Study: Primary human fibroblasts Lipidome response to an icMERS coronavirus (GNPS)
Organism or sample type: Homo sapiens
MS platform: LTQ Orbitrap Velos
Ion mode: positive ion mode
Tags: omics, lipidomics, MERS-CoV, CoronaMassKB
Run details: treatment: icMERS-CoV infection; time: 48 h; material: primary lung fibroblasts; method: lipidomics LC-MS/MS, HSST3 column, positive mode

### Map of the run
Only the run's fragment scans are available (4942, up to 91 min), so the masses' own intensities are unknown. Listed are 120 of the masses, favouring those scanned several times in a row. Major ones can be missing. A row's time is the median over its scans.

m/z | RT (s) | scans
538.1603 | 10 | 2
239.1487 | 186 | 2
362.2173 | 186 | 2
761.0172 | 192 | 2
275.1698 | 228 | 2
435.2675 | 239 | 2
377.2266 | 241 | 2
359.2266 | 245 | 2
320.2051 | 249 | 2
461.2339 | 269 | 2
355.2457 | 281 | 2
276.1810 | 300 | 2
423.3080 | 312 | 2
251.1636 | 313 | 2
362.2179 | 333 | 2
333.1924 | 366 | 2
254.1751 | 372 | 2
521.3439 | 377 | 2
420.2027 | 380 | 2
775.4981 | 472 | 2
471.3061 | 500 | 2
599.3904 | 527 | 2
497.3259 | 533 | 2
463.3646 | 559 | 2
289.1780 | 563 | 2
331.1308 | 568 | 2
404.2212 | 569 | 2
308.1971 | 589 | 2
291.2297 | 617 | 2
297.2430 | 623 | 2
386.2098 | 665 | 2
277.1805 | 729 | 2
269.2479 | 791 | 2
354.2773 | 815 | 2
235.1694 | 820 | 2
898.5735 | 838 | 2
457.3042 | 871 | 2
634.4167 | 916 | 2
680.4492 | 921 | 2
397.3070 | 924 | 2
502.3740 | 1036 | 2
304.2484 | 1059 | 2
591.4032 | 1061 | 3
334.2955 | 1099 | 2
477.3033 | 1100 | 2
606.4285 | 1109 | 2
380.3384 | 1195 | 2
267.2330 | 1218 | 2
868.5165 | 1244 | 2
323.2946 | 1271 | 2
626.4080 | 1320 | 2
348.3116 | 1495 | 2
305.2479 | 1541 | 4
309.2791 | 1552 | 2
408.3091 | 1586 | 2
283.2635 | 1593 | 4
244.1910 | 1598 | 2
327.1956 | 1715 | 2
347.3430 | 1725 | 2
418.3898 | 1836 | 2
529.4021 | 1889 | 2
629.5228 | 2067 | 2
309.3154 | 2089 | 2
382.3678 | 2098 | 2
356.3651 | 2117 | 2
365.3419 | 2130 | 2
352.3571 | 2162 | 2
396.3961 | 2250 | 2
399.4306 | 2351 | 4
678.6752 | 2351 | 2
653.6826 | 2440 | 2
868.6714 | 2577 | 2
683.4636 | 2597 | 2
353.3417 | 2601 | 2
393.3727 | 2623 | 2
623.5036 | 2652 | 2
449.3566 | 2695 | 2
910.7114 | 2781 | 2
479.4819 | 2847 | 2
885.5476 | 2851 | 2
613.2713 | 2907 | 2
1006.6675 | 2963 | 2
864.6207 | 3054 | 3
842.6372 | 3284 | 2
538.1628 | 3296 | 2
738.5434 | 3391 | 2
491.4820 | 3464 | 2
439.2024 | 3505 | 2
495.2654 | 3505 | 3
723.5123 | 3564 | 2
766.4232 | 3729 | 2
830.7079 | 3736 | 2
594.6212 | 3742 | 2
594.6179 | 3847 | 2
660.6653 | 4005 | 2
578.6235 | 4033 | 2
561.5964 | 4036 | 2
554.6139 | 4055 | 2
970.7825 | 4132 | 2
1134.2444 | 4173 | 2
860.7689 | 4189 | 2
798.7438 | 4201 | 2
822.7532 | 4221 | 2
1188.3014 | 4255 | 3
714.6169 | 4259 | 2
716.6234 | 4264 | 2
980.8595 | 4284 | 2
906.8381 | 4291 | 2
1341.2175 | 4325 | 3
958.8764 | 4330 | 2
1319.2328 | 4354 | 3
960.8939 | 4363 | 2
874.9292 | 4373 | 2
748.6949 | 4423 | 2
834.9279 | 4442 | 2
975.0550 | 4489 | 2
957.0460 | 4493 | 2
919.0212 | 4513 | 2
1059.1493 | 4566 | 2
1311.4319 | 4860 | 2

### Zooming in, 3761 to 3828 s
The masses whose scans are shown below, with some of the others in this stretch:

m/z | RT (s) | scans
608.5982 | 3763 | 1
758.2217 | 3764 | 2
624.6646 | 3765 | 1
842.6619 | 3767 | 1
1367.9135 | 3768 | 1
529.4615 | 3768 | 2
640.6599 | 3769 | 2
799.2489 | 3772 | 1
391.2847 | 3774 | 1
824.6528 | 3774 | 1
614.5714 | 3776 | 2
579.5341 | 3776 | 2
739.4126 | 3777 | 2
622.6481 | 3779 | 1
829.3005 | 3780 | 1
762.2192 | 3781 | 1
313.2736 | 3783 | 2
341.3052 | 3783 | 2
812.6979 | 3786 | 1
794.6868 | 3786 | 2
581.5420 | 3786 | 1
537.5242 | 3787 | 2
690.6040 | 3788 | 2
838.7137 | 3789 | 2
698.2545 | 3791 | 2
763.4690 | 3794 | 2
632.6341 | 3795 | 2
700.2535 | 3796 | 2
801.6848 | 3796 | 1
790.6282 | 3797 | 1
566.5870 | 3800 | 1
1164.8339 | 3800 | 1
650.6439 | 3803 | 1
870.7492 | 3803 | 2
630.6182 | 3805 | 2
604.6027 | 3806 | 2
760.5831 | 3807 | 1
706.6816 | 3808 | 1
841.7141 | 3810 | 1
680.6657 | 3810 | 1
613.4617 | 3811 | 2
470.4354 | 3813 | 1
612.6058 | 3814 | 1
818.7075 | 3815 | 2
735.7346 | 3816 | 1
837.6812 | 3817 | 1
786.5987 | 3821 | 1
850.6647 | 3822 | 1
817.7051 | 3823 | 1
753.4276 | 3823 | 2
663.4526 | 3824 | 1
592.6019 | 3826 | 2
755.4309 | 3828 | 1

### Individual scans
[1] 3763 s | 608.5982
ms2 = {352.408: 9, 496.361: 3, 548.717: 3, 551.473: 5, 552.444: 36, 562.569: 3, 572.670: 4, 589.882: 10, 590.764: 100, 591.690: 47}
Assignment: The ion is C39H78NO3+. A better scan would help confirm this.

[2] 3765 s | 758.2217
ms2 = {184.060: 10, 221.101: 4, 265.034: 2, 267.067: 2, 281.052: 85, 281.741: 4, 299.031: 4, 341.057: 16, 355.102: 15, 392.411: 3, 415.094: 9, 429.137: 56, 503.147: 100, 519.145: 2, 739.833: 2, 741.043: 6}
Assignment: Likely siloxane background ion. A better scan would help confirm this.

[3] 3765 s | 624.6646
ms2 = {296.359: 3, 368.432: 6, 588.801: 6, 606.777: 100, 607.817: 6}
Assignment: Ion formula probably C41H86NO2+.

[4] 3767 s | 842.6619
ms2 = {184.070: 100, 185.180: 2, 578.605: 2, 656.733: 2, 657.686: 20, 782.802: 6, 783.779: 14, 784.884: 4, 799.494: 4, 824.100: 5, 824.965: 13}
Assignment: The ion is C48H93NO8P+.

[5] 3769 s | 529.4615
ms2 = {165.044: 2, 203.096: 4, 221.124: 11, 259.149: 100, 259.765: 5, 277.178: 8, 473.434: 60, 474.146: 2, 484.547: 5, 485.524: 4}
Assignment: The ion is C35H61O3+. A better scan would help confirm this.

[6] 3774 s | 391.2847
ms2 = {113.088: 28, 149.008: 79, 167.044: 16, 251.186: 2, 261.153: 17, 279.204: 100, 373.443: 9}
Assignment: Ion formula probably C24H39O4+. Some main peaks are unassigned, so the spectrum may be mixed.

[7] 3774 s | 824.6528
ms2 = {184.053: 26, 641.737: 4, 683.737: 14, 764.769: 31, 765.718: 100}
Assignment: Ion formula probably C48H91NO7P+. A better scan would help confirm this. Some main peaks are unassigned, so the spectrum may be mixed.

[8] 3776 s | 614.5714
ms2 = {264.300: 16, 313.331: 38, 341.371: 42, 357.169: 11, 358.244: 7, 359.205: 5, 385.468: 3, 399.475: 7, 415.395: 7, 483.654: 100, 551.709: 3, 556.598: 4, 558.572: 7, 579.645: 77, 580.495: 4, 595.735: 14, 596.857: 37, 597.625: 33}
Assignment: Ion formula probably C37H76NO5+. A better scan would help confirm this. Some main peaks are unassigned, so the spectrum may be mixed.

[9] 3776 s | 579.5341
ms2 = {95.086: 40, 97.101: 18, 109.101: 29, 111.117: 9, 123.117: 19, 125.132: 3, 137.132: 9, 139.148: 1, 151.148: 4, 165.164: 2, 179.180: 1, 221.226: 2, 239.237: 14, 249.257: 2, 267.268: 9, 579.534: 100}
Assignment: Assigned product ions: 123.117 C9H15+, 109.101 C8H13+, 97.101 C7H13+, 95.086 C7H11+. Ion formula probably C37H71O4+.

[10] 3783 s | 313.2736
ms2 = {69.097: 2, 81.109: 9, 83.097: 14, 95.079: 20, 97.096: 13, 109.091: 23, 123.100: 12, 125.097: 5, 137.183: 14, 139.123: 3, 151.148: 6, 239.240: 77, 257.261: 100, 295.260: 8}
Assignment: Assigned ions: 151.148 C11H19+, 125.097 C8H13O+. Ion formula probably C19H37O3+. Some main peaks are unassigned, so the spectrum may be mixed.

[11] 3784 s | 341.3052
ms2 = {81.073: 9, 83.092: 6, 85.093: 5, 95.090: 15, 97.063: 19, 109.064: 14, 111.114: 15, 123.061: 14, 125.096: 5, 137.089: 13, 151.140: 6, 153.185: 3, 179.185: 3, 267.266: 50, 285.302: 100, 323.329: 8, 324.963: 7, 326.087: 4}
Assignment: Ion formula probably C21H41O3+.

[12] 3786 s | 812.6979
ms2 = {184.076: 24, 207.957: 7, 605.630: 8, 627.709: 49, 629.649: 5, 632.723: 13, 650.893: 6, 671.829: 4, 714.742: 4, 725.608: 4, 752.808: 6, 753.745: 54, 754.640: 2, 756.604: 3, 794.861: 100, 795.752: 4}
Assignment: The ion is C48H94NO8+. A better scan would help confirm this. Some main peaks are unassigned, so the spectrum may be mixed.

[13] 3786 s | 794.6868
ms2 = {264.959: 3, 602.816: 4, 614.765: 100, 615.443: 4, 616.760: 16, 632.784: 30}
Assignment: The ion is C48H92NO7+. A better scan would help confirm this. Some main peaks are unassigned, so the spectrum may be mixed.

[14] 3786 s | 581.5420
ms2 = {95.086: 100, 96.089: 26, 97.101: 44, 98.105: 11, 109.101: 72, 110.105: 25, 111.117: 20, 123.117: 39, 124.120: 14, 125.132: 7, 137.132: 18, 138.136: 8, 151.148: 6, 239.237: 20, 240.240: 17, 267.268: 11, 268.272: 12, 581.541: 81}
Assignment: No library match. Ranked ion formulas (unconfirmed): C39H69N2O+, score 0.08. By mass alone: 123.117 C9H15+, 111.117 C8H15+, 109.101 C8H13+, 97.101 C7H13+, 95.086 C7H11+.

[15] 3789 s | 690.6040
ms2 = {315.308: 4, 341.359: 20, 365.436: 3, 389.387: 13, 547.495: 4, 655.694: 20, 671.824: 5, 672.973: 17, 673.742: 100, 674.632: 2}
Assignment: The ion is C43H80NO5+. A better scan would help confirm this. Some main peaks are unassigned, so the spectrum may be mixed.

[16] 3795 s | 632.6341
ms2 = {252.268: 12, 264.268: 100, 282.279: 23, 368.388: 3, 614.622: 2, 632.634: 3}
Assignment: Fragments: 282.279 C18H36NO+, 264.268 C18H34N+, 252.268 C17H34N+. Fragments are those of a ceramide. Mass fits Cer 18:1;O2/24:0, C42H83NO3, as [M+H-H2O]+. Double-bond positions are not determined.

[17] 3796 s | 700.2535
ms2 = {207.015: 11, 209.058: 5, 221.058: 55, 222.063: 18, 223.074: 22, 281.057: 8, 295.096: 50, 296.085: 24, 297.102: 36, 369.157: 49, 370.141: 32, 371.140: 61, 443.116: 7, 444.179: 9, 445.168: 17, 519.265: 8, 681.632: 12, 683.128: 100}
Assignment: Likely siloxane background ion. A better scan would help confirm this.

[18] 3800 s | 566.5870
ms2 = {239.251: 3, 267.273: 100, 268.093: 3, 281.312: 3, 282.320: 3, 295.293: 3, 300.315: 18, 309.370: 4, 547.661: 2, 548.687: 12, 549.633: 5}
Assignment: Ion formula probably C37H76NO2+. A better scan would help confirm this. Some main peaks are unassigned, so the spectrum may be mixed.

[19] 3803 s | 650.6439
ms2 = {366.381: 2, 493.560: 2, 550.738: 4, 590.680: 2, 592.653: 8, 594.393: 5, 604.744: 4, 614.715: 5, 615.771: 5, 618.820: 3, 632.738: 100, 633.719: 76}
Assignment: Ion formula probably C42H84NO3+. A better scan would help confirm this. Some main peaks are unassigned, so the spectrum may be mixed.

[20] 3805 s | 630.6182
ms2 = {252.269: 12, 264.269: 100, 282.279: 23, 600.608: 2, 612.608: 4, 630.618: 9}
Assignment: Fragments are those of a ceramide. Mass fits Cer 18:1;O2/24:1, C42H81NO3, as [M+H-H2O]+. Double-bond positions are not determined.

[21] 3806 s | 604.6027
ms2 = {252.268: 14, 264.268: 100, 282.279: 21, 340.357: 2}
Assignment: Cer 18:1;O2/22:0, C40H79NO3, [M+H-H2O]+; ceramide by its class-specific fragments.

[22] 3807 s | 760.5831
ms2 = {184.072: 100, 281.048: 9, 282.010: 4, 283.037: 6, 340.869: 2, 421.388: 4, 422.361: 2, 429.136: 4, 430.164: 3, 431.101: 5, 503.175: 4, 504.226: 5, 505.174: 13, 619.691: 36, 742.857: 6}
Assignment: Lipid: PC 34:1 (C42H82NO8P, [M+H]+). Sum composition; the individual chains are not resolved.

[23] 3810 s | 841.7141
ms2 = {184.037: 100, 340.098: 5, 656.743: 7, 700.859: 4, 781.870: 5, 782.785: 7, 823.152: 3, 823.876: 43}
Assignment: [M+H]+ of SM 44:2;O2, C49H97N2O6P. A better scan would help confirm this.

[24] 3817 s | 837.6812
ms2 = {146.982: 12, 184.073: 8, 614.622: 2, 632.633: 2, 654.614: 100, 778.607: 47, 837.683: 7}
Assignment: Likely the lipid SM 42:1;O2 (C47H95N2O6P, [M+Na]+).

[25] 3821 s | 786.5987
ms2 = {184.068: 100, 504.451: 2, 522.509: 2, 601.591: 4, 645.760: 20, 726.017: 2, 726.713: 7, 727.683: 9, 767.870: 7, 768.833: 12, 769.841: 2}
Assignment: The ion is C44H85NO8P+. Some main peaks are unassigned, so the spectrum may be mixed.

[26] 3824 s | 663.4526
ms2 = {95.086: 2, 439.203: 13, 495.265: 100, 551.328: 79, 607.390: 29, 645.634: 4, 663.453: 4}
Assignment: Assigned ions: 551.328 C34H48O4P+, 495.265 C30H40O4P+. Likely Tris(2,4-di-tert-butylphenyl)phosphate, CC(C)(C)c1ccc(OP(=O)(Oc2ccc(C(C)(C)C)cc2C(C)(C)C)Oc2ccc(C(C)(C)C)cc2C(C)(C)C)c(C(C)(C)C)c1 or a close isomer (C42H63O4P, [M+H]+). Likely class: Organic phosphoric acids and derivatives.
Possible structures for C42H63O4P [M+H]+ (probability):
  Tris(2,4-di-tert-butylphenyl)phosphate, CC(C)(C)c1ccc(OP(=O)(Oc2ccc(C(C)(C)C)cc2C(C)(C)C)Oc2ccc(C(C)(C)C)cc2C(C)(C)C)c(C(C)(C)C)c1: 0.40
  tris(3,5-ditert-butylphenyl) phosphate, CC(C)(C)c1cc(OP(=O)(Oc2cc(C(C)(C)C)cc(C(C)(C)C)c2)Oc2cc(C(C)(C)C)cc(C(C)(C)C)c2)cc(C(C)(C)C)c1: 0.04
  none of these: 0.56

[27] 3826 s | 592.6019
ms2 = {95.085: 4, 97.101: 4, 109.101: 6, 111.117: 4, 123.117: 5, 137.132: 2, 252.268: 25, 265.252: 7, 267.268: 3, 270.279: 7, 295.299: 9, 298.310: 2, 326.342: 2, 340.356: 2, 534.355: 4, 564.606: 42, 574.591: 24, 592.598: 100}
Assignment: The ion is C39H78NO2+.

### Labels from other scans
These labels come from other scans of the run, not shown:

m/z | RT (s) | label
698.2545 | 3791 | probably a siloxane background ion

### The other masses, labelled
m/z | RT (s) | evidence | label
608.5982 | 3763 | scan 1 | probably C39H78NO3+
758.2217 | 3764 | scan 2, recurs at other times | probably a siloxane background ion (perhaps background, or a peak's tail)
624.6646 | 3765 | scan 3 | tentatively C41H86NO2+
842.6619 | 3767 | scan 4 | probably C48H93NO8P+
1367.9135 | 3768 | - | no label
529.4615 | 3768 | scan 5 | probably C35H61O3+
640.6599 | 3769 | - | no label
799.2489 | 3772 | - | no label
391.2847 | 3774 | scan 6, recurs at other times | tentatively C24H39O4+ (the spectrum may be mixed) (perhaps background, or a peak's tail)
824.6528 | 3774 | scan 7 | tentatively C48H91NO7P+ (the spectrum may be mixed)
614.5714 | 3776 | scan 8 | tentatively C37H76NO5+ (the spectrum may be mixed)
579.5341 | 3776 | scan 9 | tentatively C37H71O4+
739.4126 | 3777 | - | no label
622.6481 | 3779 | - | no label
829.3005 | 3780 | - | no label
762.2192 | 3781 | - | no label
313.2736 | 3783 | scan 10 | tentatively C19H37O3+ (the spectrum may be mixed)
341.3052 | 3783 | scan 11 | tentatively C21H41O3+
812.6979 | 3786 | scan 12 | probably C48H94NO8+ (the spectrum may be mixed)
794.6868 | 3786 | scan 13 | probably C48H92NO7+ (the spectrum may be mixed)
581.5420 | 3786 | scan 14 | no label
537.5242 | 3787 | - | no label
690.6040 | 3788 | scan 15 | probably C43H80NO5+ (the spectrum may be mixed)
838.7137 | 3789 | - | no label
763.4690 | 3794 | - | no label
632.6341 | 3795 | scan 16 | Cer 18:1;O2/24:0, C42H83NO3 [M+H-H2O]+
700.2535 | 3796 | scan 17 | probably a siloxane background ion
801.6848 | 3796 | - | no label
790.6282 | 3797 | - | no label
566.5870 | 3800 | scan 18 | tentatively C37H76NO2+ (the spectrum may be mixed)
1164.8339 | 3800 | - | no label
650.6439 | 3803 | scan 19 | tentatively C42H84NO3+ (the spectrum may be mixed)
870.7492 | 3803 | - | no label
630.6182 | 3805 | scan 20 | Cer 18:1;O2/24:1, C42H81NO3 [M+H-H2O]+
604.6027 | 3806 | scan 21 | Cer 18:1;O2/22:0, C40H79NO3 [M+H-H2O]+
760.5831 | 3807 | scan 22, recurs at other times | PC 34:1, C42H82NO8P [M+H]+ (perhaps background, or a peak's tail)
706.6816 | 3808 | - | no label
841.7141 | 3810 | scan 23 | likely SM 44:2;O2, C49H97N2O6P [M+H]+
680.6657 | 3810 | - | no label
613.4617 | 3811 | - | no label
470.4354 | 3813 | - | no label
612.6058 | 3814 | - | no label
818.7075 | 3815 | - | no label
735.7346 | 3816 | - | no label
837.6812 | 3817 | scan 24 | likely SM 42:1;O2, C47H95N2O6P [M+Na]+
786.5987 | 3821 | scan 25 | probably C44H85NO8P+ (the spectrum may be mixed)
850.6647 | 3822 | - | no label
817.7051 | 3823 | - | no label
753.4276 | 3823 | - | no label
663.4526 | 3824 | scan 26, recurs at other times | likely Tris(2,4-di-tert-butylphenyl)phosphate or an isomer, C42H63O4P [M+H]+, usually a lab contaminant (perhaps background, or a peak's tail)
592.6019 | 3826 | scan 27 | C39H78NO2+
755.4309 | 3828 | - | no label